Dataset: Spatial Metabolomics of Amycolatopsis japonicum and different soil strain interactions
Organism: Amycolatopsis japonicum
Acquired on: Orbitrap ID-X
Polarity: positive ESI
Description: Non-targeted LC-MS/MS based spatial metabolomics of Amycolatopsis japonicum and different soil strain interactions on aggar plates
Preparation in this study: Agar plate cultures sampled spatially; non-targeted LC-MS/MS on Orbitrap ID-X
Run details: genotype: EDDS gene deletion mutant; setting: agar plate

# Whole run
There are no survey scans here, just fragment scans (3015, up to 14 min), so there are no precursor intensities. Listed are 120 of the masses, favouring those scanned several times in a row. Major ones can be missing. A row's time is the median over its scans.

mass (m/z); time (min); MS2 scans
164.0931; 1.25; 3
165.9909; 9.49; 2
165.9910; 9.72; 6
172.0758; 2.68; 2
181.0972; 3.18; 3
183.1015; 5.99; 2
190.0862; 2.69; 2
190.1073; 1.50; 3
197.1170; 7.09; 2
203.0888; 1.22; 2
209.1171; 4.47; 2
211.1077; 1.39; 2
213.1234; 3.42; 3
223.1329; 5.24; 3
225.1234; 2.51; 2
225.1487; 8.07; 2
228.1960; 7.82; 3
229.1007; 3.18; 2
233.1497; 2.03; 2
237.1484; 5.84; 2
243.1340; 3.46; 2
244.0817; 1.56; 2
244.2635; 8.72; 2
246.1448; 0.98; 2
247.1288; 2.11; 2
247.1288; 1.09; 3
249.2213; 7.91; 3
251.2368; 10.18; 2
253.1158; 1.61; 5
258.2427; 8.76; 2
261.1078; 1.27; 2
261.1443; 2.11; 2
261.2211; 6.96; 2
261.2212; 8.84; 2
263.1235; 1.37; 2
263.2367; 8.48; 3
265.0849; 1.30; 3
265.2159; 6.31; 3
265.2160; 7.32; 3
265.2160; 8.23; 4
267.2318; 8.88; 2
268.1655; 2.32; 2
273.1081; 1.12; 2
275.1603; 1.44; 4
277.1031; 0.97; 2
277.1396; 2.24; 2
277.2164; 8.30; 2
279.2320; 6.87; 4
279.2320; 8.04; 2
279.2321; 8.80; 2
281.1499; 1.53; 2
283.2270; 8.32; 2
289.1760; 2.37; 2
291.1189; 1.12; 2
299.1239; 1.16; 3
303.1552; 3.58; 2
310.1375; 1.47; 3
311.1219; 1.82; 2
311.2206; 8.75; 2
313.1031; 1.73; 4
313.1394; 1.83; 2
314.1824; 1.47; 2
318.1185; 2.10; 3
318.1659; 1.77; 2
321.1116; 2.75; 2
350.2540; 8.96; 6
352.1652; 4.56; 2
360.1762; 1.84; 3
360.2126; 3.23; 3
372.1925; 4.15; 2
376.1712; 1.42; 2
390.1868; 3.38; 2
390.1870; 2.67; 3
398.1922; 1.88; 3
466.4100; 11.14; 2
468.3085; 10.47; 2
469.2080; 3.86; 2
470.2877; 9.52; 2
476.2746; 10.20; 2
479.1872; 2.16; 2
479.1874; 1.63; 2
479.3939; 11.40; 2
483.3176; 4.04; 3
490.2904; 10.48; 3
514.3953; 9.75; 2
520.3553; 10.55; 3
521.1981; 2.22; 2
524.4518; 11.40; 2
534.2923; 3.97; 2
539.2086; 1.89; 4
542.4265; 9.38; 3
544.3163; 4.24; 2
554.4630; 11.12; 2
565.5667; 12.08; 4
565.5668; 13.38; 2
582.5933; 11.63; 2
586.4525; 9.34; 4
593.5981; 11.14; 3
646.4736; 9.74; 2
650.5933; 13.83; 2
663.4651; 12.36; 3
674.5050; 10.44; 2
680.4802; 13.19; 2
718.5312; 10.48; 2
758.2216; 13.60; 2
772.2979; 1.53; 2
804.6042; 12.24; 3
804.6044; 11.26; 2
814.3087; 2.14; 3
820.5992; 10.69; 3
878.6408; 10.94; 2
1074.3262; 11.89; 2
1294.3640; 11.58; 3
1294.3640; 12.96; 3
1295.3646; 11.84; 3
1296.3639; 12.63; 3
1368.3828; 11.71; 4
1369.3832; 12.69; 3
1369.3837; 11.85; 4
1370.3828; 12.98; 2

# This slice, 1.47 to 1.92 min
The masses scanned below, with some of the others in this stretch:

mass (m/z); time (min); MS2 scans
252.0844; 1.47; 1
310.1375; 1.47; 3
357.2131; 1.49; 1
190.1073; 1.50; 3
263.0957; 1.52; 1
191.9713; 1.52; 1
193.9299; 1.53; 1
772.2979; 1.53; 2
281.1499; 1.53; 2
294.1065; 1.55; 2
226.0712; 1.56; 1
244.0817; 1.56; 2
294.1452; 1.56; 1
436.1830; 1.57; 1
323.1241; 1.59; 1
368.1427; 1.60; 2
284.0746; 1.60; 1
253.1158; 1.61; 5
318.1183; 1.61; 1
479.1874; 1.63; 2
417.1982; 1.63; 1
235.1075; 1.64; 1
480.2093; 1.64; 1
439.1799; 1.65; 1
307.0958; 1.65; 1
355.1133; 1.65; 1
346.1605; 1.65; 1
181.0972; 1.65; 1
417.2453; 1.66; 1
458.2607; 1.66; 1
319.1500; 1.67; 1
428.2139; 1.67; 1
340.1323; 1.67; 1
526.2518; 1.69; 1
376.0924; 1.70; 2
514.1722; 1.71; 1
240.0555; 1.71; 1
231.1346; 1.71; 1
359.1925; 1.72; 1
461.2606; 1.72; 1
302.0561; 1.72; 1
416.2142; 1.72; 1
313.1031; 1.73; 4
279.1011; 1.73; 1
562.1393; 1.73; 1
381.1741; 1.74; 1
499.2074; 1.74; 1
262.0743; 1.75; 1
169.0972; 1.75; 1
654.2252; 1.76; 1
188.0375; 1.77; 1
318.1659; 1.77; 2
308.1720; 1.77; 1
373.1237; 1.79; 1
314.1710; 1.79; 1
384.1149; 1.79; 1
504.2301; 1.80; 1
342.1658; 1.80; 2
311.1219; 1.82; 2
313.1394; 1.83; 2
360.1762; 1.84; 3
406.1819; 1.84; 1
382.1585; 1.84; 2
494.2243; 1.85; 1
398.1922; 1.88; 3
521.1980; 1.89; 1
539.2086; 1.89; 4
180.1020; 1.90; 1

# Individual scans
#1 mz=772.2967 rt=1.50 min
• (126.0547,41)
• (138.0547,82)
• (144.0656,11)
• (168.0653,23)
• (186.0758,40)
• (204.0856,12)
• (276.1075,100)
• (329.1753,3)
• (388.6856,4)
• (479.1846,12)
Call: Likely formula C30H49N3O20 ([M+H]+, ion C30H50N3O20+). (p = 0.85). Likely class: Organooxygen compounds.
Fragment ions: m/z 126.0547 C6H8NO2+; m/z 138.0547 C7H8NO2+; m/z 144.0656 C6H10NO3+; m/z 168.0653 C8H10NO3+; m/z 186.0758 C8H12NO4+; m/z 204.0856 C8H14NO5+; m/z 276.1075 C11H18NO7+; m/z 479.1846 C19H31N2O12+
Structure candidates for C30H49N3O20 [M+H]+, most likely first: CC(=O)NC1C(OC2C(CO)OC(O)C(NC(C)=O)C2OC(C)C(=O)O)OC(CO)C(OC2OC(CO)C(O)C(OC(C)C(=O)O)C2NC(C)=O)C1O, p=0.47; CC(=O)NC1C(OC2C(CO)OC(OC3C(CO)OC(O)C(NC(C)=O)C3OC(C)C(=O)O)C(NC(C)=O)C2OC(C)C(=O)O)OC(CO)C(O)C1O (in silico), p=0.04; none of these, p=0.49

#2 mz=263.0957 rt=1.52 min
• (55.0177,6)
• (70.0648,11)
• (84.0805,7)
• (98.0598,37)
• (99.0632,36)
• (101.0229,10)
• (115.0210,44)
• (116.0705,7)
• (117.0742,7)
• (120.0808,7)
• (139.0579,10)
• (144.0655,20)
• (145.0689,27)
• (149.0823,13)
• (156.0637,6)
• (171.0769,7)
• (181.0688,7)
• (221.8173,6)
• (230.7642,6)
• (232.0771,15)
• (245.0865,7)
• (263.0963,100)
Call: Tentative composition C10H16NO7+. What was isolated is the M+1 isotope of that ion.

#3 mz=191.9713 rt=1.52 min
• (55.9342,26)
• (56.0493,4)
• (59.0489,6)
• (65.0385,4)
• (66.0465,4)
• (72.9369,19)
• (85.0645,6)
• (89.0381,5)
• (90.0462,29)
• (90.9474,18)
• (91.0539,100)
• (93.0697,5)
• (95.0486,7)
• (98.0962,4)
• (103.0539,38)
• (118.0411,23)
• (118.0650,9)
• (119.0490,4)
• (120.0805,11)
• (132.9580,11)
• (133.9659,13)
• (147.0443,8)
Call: Not annotated.

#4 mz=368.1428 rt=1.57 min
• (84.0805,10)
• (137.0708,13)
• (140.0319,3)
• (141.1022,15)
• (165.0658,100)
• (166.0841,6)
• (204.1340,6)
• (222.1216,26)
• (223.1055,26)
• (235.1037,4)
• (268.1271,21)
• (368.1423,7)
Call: Likely formula C14H23N3O7 ([M+Na]+, ion C14H23N3NaO7+). Another ion of the same compound would help confirm this. (p = 0.87).
Fragment ions: m/z 84.0805 C5H10N+; m/z 137.0708 C7H9N2O+; m/z 141.1022 C7H13N2O+; m/z 165.0658 C8H9N2O2+; m/z 166.0841 C7H13NNaO2+; m/z 204.1340 C8H18N3O3+ (loss of C6H5NaO4); m/z 222.1216 C9H17N3NaO2+ (loss of C5H6O5); m/z 223.1055 C9H16N2NaO3+ (loss of C5H7NO4); m/z 268.1271 C10H19N3NaO4+ (loss of C4H4O3); m/z 368.1423 precursor

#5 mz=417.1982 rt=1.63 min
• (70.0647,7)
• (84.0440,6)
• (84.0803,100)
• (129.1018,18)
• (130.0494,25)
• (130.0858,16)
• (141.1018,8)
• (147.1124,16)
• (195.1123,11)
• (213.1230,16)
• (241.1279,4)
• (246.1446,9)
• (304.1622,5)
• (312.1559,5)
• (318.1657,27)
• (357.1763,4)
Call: Likely formula C17H28N4O8 ([M+H]+, ion C17H29N4O8+). (p = 0.99). Likely class: Carboxylic acids and derivatives.
Fragment ions: m/z 70.0647 C4H8N+; m/z 84.0440 C4H6NO+; m/z 84.0803 C5H10N+; m/z 129.1018 C6H13N2O+; m/z 130.0494 C5H8NO3+; m/z 130.0858 C6H12NO2+; m/z 141.1018 C7H13N2O+; m/z 147.1124 C6H15N2O2+; m/z 195.1123 C10H15N2O2+; m/z 213.1230 C10H17N2O3+; m/z 246.1446 C10H20N3O4+ (loss of C7H9NO4); m/z 318.1657 C13H24N3O6+ (loss of C4H5NO2)

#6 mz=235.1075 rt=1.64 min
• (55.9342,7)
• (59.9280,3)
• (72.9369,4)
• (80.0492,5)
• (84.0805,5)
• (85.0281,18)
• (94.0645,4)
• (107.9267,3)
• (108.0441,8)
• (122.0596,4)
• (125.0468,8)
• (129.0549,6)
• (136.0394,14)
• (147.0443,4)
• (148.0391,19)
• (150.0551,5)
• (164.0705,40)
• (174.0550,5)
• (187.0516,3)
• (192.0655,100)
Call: Composition C12H15N2O3+; not identified further. (p = 0.90).
Fragment ions: m/z 80.0492 C5H6N+ (loss of C7H9NO3); m/z 84.0805 C5H10N+ (loss of C7H5NO3); m/z 85.0281 C4H5O2+ (loss of C8H10N2O); m/z 94.0645 C6H8N+ (loss of C6H7NO3); m/z 108.0441 C6H6NO+ (loss of C6H9NO2); m/z 129.0549 C6H9O3+ (loss of C6H6N2); m/z 136.0394 C7H6NO2+ (loss of C5H9NO); m/z 147.0443 C9H7O2+ (loss of C3H8N2O); m/z 148.0391 C8H6NO2+ (loss of C4H9NO); m/z 150.0551 C8H8NO2+ (loss of C4H7NO); m/z 164.0705 C9H10NO2+ (loss of C3H5NO); m/z 174.0550 C10H8NO2+ (loss of C2H7NO); m/z 192.0655 C10H10NO3+ (loss of C2H5N)

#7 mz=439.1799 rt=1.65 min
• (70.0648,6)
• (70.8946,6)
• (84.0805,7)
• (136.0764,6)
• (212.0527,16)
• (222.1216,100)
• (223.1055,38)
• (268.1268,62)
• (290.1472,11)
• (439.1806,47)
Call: Comes out with scan 5, and together they fit one molecule, C17H28N4O8, as [M+H]+ there and [M+Na]+ here. So this ion is probably C17H28N4NaO8+.
Fragment ions: m/z 70.0648 C4H8N+; m/z 84.0805 C5H10N+; m/z 212.0527 C7H11NNaO5+; m/z 222.1216 C9H17N3NaO2+; m/z 223.1055 C9H16N2NaO3+; m/z 268.1268 C10H19N3NaO4+ (loss of C7H9NO4); m/z 290.1472 C13H21N3NaO3+ (loss of C4H7NO5); m/z 439.1806 precursor

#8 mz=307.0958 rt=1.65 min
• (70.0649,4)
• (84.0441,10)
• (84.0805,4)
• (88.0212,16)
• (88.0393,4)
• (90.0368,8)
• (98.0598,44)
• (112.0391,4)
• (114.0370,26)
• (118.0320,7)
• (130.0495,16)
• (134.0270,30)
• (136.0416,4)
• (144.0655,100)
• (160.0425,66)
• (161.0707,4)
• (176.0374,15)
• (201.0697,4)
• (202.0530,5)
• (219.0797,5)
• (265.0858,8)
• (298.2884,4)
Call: Likely formula C11H18N2O6S ([M+H]+, ion C11H19N2O6S+). (p = 1.00). Likely class: Carboxylic acids and derivatives.
Fragment ions: m/z 84.0441 C4H6NO+; m/z 84.0805 C5H10N+; m/z 88.0212 C3H6NS+; m/z 88.0393 C3H6NO2+; m/z 90.0368 C3H8NS+; m/z 98.0598 C5H8NO+; m/z 114.0370 C5H8NS+ (loss of C6H11NO6); m/z 118.0320 C4H8NOS+ (loss of C7H11NO5); m/z 130.0495 C5H8NO3+ (loss of C6H11NO3S); m/z 134.0270 C4H8NO2S+ (loss of C7H11NO4); m/z 136.0416 C4H10NO2S+ (loss of C7H9NO4); m/z 144.0655 C6H10NO3+ (loss of C5H9NO3S); m/z 160.0425 C6H10NO2S+ (loss of C5H9NO4); m/z 176.0374 C6H10NO3S+ (loss of C5H9NO3); m/z 201.0697 C8H13N2O2S+ (loss of C3H6O4); m/z 202.0530 C8H12NO3S+ (loss of C3H7NO3); m/z 219.0797 C8H15N2O3S+ (loss of C3H4O3)
Structure candidates for C11H18N2O6S [M+H]+, most likely first: CC(=O)NC(CCSCC(NC(C)=O)C(=O)O)C(=O)O (in silico), p=0.18; none of these, p=0.82

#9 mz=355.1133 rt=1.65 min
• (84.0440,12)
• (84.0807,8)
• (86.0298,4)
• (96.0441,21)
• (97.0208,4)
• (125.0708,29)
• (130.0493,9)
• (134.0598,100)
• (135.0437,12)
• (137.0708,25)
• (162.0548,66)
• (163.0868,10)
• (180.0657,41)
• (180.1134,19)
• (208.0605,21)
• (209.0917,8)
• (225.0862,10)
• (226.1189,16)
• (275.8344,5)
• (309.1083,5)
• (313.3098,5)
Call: Tentative composition C15H19N2O8+. (p = 0.63).
Fragment ions: m/z 84.0440 C4H6NO+; m/z 84.0807 C5H10N+; m/z 96.0441 C5H6NO+; m/z 125.0708 C6H9N2O+; m/z 130.0493 C5H8NO3+; m/z 134.0598 C8H8NO+; m/z 135.0437 C8H7O2+; m/z 137.0708 C7H9N2O+; m/z 162.0548 C9H8NO2+ (loss of C6H11NO6); m/z 163.0868 C9H11N2O+ (loss of C6H8O7); m/z 180.0657 C9H10NO3+ (loss of C6H9NO5); m/z 180.1134 C11H16O2+•; m/z 208.0605 C10H10NO4+ (loss of C5H9NO4); m/z 209.0917 C10H13N2O3+ (loss of C5H6O5); m/z 225.0862 C10H13N2O4+ (loss of C5H6O4); m/z 226.1189 C12H18O4+•; m/z 309.1083 C14H17N2O6+ (loss of CH2O2)

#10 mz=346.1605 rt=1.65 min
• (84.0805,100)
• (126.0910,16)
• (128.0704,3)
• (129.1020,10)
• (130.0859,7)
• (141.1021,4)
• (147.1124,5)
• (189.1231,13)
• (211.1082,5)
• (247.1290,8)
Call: Elutes with scan 4, and the two masses fit one molecule, C14H23N3O7, as [M+Na]+ there and [M+H]+ here. So this ion is probably C14H24N3O7+.
Fragment ions: m/z 84.0805 C5H10N+; m/z 126.0910 C7H12NO+; m/z 129.1020 C6H13N2O+; m/z 130.0859 C6H12NO2+; m/z 141.1021 C7H13N2O+; m/z 147.1124 C6H15N2O2+ (loss of C8H9NO5); m/z 189.1231 C8H17N2O3+ (loss of C6H7NO4); m/z 211.1082 C10H15N2O3+ (loss of C4H9NO4); m/z 247.1290 C10H19N2O5+ (loss of C4H5NO2)

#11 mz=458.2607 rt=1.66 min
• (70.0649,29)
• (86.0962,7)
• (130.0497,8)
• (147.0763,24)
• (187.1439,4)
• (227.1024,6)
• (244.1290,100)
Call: Composition C20H36N5O7+; not identified further. (p = 1.00). Likely class: Polypeptides.
Fragment ions: m/z 70.0649 C4H8N+; m/z 86.0962 C5H12N+; m/z 130.0497 C5H8NO3+; m/z 147.0763 C5H11N2O3+; m/z 187.1439 C9H19N2O2+; m/z 227.1024 C10H15N2O4+; m/z 244.1290 C10H18N3O4+

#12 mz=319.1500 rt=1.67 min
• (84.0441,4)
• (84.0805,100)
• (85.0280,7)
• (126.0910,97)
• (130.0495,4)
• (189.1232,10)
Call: Likely formula C13H22N2O7 ([M+H]+, ion C13H23N2O7+). (p = 0.97). Likely class: Carboxylic acids and derivatives.
Fragment ions: m/z 84.0805 C5H10N+; m/z 85.0280 C4H5O2+; m/z 126.0910 C7H12NO+ (loss of C6H11NO6); m/z 130.0495 C5H8NO3+ (loss of C8H15NO4); m/z 189.1232 C8H17N2O3+ (loss of C5H6O4)
Structure candidates for C13H22N2O7 [M+H]+, most likely first: CC(=O)NC(CCCCNC(CCC(=O)O)C(=O)O)C(=O)O (in silico), p=0.12; CC(=O)NCCCCC(NC(CCC(=O)O)C(=O)O)C(=O)O (in silico), p=0.03; none of these, p=0.85

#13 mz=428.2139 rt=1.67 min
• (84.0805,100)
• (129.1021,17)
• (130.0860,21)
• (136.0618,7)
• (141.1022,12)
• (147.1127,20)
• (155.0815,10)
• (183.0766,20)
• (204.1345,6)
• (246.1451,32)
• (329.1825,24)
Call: Low-mass fragments fit 155.0815 C7H11N2O2+, 147.1127 C6H15N2O2+, 141.1022 C7H13N2O+, 136.0618 C5H6N5+, 130.0860 C6H12NO2+, 129.1021 C6H13N2O+, 84.0805 C5H10N+. Possible markers: 84.0805 (lysine or pipecolate immonium). Ranked ion formulas (unconfirmed): C18H30N5O7+ 0.43.

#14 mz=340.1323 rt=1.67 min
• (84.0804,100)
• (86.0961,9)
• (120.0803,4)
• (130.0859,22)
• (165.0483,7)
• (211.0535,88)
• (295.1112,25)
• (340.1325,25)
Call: Mass differences fit CH3NO to 295.1112. Ranked ion formulas (unconfirmed): C15H22N3O4S+ 0.75; C23H18NO2+ 0.14. If right, neutral C15H21N3O4S, [M+H]+. Assuming C15H22N3O4S+: assigned product ions: 295.1112 C14H19N2O3S+, 211.0535 C9H11N2O2S+, 165.0483 C8H9N2S+, 130.0859 C6H12NO2+, 120.0803 C8H10N+, 86.0961 C5H12N+, 84.0804 C5H10N+.

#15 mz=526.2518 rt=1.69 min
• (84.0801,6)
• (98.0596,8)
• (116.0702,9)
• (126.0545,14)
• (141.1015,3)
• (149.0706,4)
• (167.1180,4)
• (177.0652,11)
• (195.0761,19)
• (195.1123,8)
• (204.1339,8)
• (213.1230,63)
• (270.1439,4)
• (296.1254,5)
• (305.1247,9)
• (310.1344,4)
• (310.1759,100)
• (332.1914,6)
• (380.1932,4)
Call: Likely formula C23H35N5O9 ([M+H]+, ion C23H36N5O9+). (p = 0.96). Likely class: Polypeptides.
Fragment ions: m/z 84.0801 C5H10N+; m/z 98.0596 C5H8NO+; m/z 116.0702 C5H10NO2+; m/z 126.0545 C6H8NO2+; m/z 149.0706 C8H9N2O+; m/z 177.0652 C9H9N2O2+; m/z 195.0761 C9H11N2O3+; m/z 195.1123 C10H15N2O2+; m/z 204.1339 C8H18N3O3+; m/z 213.1230 C10H17N2O3+; m/z 305.1247 C14H17N4O4+; m/z 310.1344 C9H20N5O7+; m/z 310.1759 C15H24N3O4+; m/z 332.1914 C13H26N5O5+ (loss of C10H10O4)
Structure candidates for C23H35N5O9 [M+H]+, most likely first: CC(O)C(NC(=O)C(N)CC(=O)O)C(=O)N1CCCC1C(=O)N1CCCC1C(=O)N1CCCC1C(=O)O (in silico), p=0.07; NC(CCC(=O)O)C(=O)NC(CO)C(=O)N1CCCC1C(=O)N1CCCC1C(=O)N1CCCC1C(=O)O, p=0.03; NC(CO)C(=O)NC(CCC(=O)O)C(=O)N1CCCC1C(=O)N1CCCC1C(=O)N1CCCC1C(=O)O (in silico), p=0.03; none of these, p=0.87

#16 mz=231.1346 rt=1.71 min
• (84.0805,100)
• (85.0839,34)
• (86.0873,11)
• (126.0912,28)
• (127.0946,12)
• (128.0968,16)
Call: [M+H]+ of C10H18N2O4, probably N,N'-Diacetyl-lysine, CC(=O)NCCCCC(NC(C)=O)C(=O)O. (p = 0.75).
Fragment ions: m/z 84.0805 C5H10N+ (loss of C5H9NO4); m/z 126.0912 C7H12NO+ (loss of C3H7NO3)
Structure candidates for C10H18N2O4 [M+H]+, most likely first: N,N'-Diacetyl-lysine, CC(=O)NCCCCC(NC(C)=O)C(=O)O, p=0.75; none of these, p=0.25

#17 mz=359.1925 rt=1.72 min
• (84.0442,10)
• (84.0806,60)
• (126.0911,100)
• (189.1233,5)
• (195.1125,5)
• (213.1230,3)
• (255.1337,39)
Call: Likely formula C15H26N4O6 ([M+H]+, ion C15H27N4O6+). (p = 0.96). Likely class: Carboxylic acids and derivatives.
Fragment ions: m/z 84.0442 C4H6NO+; m/z 84.0806 C5H10N+; m/z 126.0911 C7H12NO+; m/z 189.1233 C8H17N2O3+ (loss of C7H10N2O3); m/z 195.1125 C10H15N2O2+ (loss of C5H12N2O4); m/z 255.1337 C12H19N2O4+ (loss of C3H8N2O2)

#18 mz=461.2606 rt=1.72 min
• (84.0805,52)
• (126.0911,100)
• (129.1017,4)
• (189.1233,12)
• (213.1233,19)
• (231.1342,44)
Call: Elutes with scan 16, and the two masses fit one molecule, C10H18N2O4, as [M+H]+ there and [2M+H]+ here. So this ion is probably C20H37N4O8+.
Fragment ions: m/z 84.0805 C5H10N+; m/z 126.0911 C7H12NO+; m/z 189.1233 C8H17N2O3+; m/z 213.1233 C10H17N2O3+; m/z 231.1342 C10H19N2O4+

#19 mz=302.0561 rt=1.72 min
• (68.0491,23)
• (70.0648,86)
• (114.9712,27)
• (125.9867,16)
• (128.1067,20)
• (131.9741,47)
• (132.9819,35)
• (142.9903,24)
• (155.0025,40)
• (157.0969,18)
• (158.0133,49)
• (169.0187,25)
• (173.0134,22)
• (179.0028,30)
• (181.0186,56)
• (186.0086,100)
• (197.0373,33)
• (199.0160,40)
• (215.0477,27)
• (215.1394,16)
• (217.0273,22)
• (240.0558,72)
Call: Mass differences fit C5H7NO3 to 173.0134. Low-mass fragments fit 70.0648 C4H8N+, 68.0491 C4H6N+. Possible markers: 70.0648 (proline immonium).

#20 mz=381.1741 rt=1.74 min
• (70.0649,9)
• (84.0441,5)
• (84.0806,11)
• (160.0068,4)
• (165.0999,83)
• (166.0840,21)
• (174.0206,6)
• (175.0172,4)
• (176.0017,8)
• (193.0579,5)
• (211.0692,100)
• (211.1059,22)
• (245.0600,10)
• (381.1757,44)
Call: Comes out with scan 17, and together they fit one molecule, C15H26N4O6, as [M+H]+ there and [M+Na]+ here. The ion is then C15H26N4NaO6+.
Fragment ions: m/z 70.0649 C4H8N+; m/z 84.0441 C4H6NO+; m/z 84.0806 C5H10N+; m/z 165.0999 C7H14N2NaO+; m/z 166.0840 C7H13NNaO2+; m/z 193.0579 C7H10N2NaO3+ (loss of C8H16N2O3); m/z 211.0692 C7H12N2NaO4+ (loss of C8H14N2O2); m/z 381.1757 precursor
Structure candidates for C15H26N4O6 [M+Na]+, most likely first: CC(=O)NCCCCC(NC(=O)C(CCC(N)=O)NC(C)=O)C(=O)O (in silico), p=0.17; CC(=O)NCCCCC(NC(=O)C(C)NC(=O)CNC(C)=O)C(=O)O, p=0.07; none of these, p=0.76

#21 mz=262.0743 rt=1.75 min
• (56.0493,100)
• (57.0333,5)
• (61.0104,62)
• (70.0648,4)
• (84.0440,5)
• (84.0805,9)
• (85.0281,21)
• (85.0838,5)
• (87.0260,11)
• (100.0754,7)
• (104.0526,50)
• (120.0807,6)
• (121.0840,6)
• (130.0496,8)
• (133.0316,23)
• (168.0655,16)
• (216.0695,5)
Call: Composition C10H16NO5S+; not identified further. (p = 0.99). Likely class: Carboxylic acids and derivatives.
Fragment ions: m/z 56.0493 C3H6N+; m/z 57.0333 C3H5O+; m/z 61.0104 C2H5S+; m/z 84.0440 C4H6NO+ (loss of C6H10O4S); m/z 84.0805 C5H10N+ (loss of C5H6O5S); m/z 85.0281 C4H5O2+ (loss of C6H11NO3S); m/z 87.0260 C4H7S+ (loss of C6H9NO5); m/z 100.0754 C5H10NO+ (loss of C5H6O4S); m/z 104.0526 C4H10NS+ (loss of C6H6O5); m/z 120.0807 C8H10N+ (loss of C2H6O5S); m/z 130.0496 C5H8NO3+ (loss of C5H8O2S); m/z 133.0316 C5H9O2S+ (loss of C5H7NO3); m/z 168.0655 C8H10NO3+ (loss of C2H6O2S); m/z 216.0695 C9H14NO3S+ (loss of CH2O2)
Structure candidates for C10H15NO5S [M+H]+, most likely first: CSCCC(NC(=O)C1CCC(=O)O1)C(=O)O (in silico), p=0.05; CSCCC(NC(=O)C1=COCCO1)C(=O)O, p=0.05; CSCCC(NC(=O)CCC(=O)C=O)C(=O)O (in silico), p=0.04; none of these, p=0.86

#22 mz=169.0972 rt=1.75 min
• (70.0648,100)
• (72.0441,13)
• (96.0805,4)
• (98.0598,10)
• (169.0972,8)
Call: Composition C8H13N2O2+; not identified further. (p = 1.00). Likely class: Carboxylic acids and derivatives.
Fragment ions: m/z 70.0648 C4H8N+ (loss of C4H5NO2); m/z 72.0441 C3H6NO+ (loss of C5H7NO); m/z 98.0598 C5H8NO+ (loss of C3H5NO); m/z 169.0972 precursor

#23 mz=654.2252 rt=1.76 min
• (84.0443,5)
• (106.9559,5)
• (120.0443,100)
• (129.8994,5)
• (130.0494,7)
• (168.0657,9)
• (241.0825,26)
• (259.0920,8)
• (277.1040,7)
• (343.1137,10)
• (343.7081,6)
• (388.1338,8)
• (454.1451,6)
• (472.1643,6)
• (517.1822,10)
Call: Likely formula C27H35N5O14 ([M+H]+, ion C27H36N5O14+). (p = 0.92). Likely class: Carboxylic acids and derivatives.
Fragment ions: m/z 84.0443 C4H6NO+; m/z 120.0443 C7H6NO+; m/z 130.0494 C5H8NO3+; m/z 168.0657 C8H10NO3+; m/z 259.0920 C10H15N2O6+; m/z 343.1137 C14H19N2O8+; m/z 388.1338 C15H22N3O9+; m/z 454.1451 C19H24N3O10+; m/z 472.1643 C17H30NO14+ (loss of C10H6N4); m/z 517.1822 C25H29N2O10+ (loss of C2H7N3O4)
Structure candidates for C27H35N5O14 [M+H]+, most likely first: Nc1ccc(C(=O)NC(CCC(=O)NC(CCC(=O)NC(CCC(=O)NC(CCC(=O)O)C(=O)O)C(=O)O)C(=O)O)C(=O)O)cc1 (in silico), p=0.22; none of these, p=0.78

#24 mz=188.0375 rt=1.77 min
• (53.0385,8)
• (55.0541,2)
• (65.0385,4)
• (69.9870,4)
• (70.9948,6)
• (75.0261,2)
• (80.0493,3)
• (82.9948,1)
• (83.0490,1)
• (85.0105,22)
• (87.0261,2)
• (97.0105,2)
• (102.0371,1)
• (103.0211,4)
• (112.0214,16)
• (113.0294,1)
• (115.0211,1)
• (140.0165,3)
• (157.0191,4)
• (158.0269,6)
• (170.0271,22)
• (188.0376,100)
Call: Likely formula C7H9NO3S ([M+H]+, ion C7H10NO3S+). (p = 0.99). Likely class: Azoles.
Fragment ions: m/z 53.0385 C4H5+ (loss of C3H5NO3S); m/z 55.0541 C4H7+ (loss of C3H3NO3S); m/z 65.0385 C5H5+ (loss of C2H5NO3S); m/z 70.9948 C3H3S+ (loss of C4H7NO3); m/z 75.0261 C3H7S+ (loss of C4H3NO3); m/z 80.0493 C5H6N+ (loss of C2H4O3S); m/z 82.9948 C4H3S+ (loss of C3H7NO3); m/z 83.0490 C5H7O+ (loss of C2H3NO2S); m/z 85.0105 C4H5S+ (loss of C3H5NO3); m/z 87.0261 C4H7S+ (loss of C3H3NO3); m/z 97.0105 C5H5S+ (loss of C2H5NO3); m/z 102.0371 C4H8NS+ (loss of C3H2O3); m/z 103.0211 C4H7OS+ (loss of C3H3NO2); m/z 112.0214 C5H6NS+ (loss of C2H4O3); m/z 115.0211 C5H7OS+ (loss of C2H3NO2); m/z 140.0165 C6H6NOS+ (loss of CH4O2); m/z 157.0191 C6H7NO2S+•; m/z 158.0269 C6H8NO2S+ (loss of CH2O); m/z 170.0271 C7H8NO2S+ (loss of H2O); m/z 188.0376 precursor
Structure candidates for C7H9NO3S [M+H]+, most likely first: 5-(2-hydroxyethyl)-4-methyl-1,3-thiazole-2-carboxylic acid, Cc1nc(C(=O)O)sc1CCO, p=0.20; none of these, p=0.80

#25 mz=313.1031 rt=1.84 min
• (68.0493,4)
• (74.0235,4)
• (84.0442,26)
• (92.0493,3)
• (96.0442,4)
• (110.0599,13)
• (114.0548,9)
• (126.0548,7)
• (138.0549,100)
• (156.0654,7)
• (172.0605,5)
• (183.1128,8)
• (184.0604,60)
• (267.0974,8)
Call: Composition C13H17N2O7+; not identified further. (p = 0.99). Likely class: Carboxylic acids and derivatives.
Fragment ions: m/z 74.0235 C2H4NO2+; m/z 84.0442 C4H6NO+; m/z 110.0599 C6H8NO+; m/z 114.0548 C5H8NO2+ (loss of C8H9NO5); m/z 126.0548 C6H8NO2+ (loss of C7H9NO5); m/z 138.0549 C7H8NO2+ (loss of C6H9NO5); m/z 156.0654 C7H10NO3+ (loss of C6H7NO4); m/z 172.0605 C7H10NO4+ (loss of C6H7NO3); m/z 183.1128 C9H15N2O2+ (loss of C4H2O5); m/z 184.0604 C8H10NO4+ (loss of C5H7NO3); m/z 267.0974 C12H15N2O5+ (loss of CH2O2)

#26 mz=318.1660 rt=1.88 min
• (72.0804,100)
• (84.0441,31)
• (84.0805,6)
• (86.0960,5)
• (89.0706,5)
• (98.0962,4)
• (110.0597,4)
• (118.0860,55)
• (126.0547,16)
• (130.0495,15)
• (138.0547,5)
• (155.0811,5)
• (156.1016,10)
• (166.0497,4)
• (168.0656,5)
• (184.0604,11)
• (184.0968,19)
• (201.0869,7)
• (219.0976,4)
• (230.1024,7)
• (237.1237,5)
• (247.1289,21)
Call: Likely formula C13H23N3O6 ([M+H]+, ion C13H24N3O6+). (p = 0.99). Likely class: Carboxylic acids and derivatives.
Fragment ions: m/z 72.0804 C4H10N+; m/z 84.0441 C4H6NO+; m/z 84.0805 C5H10N+; m/z 86.0960 C5H12N+; m/z 89.0706 C3H9N2O+; m/z 98.0962 C6H12N+; m/z 110.0597 C6H8NO+; m/z 118.0860 C5H12NO2+; m/z 126.0547 C6H8NO2+ (loss of C7H16N2O4); m/z 130.0495 C5H8NO3+ (loss of C8H16N2O3); m/z 138.0547 C7H8NO2+ (loss of C6H16N2O4); m/z 155.0811 C7H11N2O2+ (loss of C6H13NO4); m/z 156.1016 C8H14NO2+ (loss of C5H10N2O4); m/z 166.0497 C8H8NO3+; m/z 168.0656 C8H10NO3+ (loss of C5H14N2O3); m/z 184.0604 C8H10NO4+ (loss of C5H14N2O2); m/z 184.0968 C9H14NO3+ (loss of C4H10N2O3); m/z 201.0869 C8H13N2O4+ (loss of C5H11NO2); m/z 219.0976 C8H15N2O5+ (loss of C5H9NO); m/z 230.1024 C10H16NO5+ (loss of C3H8N2O); m/z 237.1237 C12H17N2O3+; m/z 247.1289 C10H19N2O5+ (loss of C3H5NO)
Structure candidates for C13H23N3O6 [M+H]+, most likely first: CC(N)C(=O)NC(CCC(=O)NC(C(=O)O)C(C)C)C(=O)O (in silico), p=0.20; Ala-Glu-Val, CC(N)C(=O)NC(CCC(=O)O)C(=O)NC(C(=O)O)C(C)C, p=0.05; none of these, p=0.75

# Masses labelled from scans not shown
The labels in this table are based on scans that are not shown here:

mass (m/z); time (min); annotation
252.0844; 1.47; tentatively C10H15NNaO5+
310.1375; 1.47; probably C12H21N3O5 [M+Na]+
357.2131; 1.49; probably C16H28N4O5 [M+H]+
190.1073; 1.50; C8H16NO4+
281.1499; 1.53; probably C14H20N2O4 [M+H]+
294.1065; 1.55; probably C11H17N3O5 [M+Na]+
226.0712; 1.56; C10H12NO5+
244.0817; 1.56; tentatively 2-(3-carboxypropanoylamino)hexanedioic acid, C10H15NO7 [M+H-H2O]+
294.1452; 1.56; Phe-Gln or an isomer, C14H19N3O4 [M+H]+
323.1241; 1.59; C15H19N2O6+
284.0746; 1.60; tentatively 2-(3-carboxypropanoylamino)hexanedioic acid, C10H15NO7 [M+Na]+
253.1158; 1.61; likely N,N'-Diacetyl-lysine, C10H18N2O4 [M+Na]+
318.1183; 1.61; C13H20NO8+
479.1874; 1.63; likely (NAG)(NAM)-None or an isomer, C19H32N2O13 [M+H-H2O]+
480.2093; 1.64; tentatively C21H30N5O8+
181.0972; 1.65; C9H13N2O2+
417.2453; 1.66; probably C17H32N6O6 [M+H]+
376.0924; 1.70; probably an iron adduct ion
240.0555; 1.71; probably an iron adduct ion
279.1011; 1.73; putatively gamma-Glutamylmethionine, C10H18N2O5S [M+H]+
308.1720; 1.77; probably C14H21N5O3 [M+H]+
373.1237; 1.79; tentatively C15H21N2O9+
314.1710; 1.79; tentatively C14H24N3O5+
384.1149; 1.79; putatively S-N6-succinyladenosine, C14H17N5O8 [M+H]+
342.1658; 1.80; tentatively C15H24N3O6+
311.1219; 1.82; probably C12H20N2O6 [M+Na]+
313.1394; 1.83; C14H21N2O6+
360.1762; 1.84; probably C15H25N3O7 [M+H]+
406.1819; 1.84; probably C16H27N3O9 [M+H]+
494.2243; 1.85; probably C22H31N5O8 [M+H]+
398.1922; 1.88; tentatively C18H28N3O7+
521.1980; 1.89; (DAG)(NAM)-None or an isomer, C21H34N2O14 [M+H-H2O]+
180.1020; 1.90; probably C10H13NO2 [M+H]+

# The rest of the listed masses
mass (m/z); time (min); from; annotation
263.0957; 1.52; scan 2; perhaps an isotope peak of C10H16NO7+
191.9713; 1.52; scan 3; no label
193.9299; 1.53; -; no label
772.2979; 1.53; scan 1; probably C30H49N3O20 [M+H]+
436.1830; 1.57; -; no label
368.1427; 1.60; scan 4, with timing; probably [M+Na]+ of the molecule that gives 346.1605 (C14H23N3O7)
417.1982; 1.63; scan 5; probably C17H28N4O8 [M+H]+
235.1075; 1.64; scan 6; C12H15N2O3+
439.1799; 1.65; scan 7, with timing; probably [M+Na]+ of the molecule that gives 417.1982 (C17H28N4O8)
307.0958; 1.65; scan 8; probably C11H18N2O6S [M+H]+
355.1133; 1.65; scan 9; tentatively C15H19N2O8+
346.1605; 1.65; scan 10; probably C14H23N3O7 [M+H]+
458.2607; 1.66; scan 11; C20H36N5O7+
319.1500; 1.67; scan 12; probably C13H22N2O7 [M+H]+
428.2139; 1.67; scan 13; no label
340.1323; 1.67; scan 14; no label
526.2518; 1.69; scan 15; probably C23H35N5O9 [M+H]+
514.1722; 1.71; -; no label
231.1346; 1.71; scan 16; likely N,N'-Diacetyl-lysine, C10H18N2O4 [M+H]+
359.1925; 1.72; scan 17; probably C15H26N4O6 [M+H]+
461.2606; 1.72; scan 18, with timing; probably [2M+H]+ of the molecule that gives 231.1346 (likely N,N'-Diacetyl-lysine)
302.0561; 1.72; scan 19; no label
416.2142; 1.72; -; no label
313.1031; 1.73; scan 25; C13H17N2O7+
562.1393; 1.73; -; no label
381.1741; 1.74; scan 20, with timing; probably [M+Na]+ of the molecule that gives 359.1925 (C15H26N4O6)
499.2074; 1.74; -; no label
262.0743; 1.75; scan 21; C10H16NO5S+
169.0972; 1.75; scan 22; C8H13N2O2+
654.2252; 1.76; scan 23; probably C27H35N5O14 [M+H]+
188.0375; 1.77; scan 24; probably C7H9NO3S [M+H]+
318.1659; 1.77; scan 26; probably C13H23N3O6 [M+H]+
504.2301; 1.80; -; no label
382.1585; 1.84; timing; probably [M+Na]+ of the molecule that gives 360.1762 (C15H25N3O7)
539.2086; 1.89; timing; probably [M+H]+ of the molecule that gives 521.1980 ((DAG)(NAM)-None or an isomer)

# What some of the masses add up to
- At 1.63 min, 2 masses probably come from one molecule, C17H28N4O8: 417.1982 [M+H]+ and 439.1799 [M+Na]+.
- At 1.65 min, 2 masses probably come from one molecule, C14H23N3O7: 346.1605 [M+H]+ and 368.1427 [M+Na]+.
- At 1.71 min, 2 masses probably come from one molecule, likely N,N'-Diacetyl-lysine (C10H18N2O4): 231.1346 [M+H]+ and 461.2606 [2M+H]+.
- At 1.72 min, 2 masses probably come from one molecule, C15H26N4O6: 359.1925 [M+H]+ and 381.1741 [M+Na]+.
- At 1.84 min, 2 masses probably come from one molecule, C15H25N3O7: 360.1762 [M+H]+ and 382.1585 [M+Na]+.
- At 1.89 min, 2 masses probably come from one molecule, (DAG)(NAM)-None or an isomer (C21H34N2O14): 521.1980 [M+H-H2O]+ and 539.2086 [M+H]+.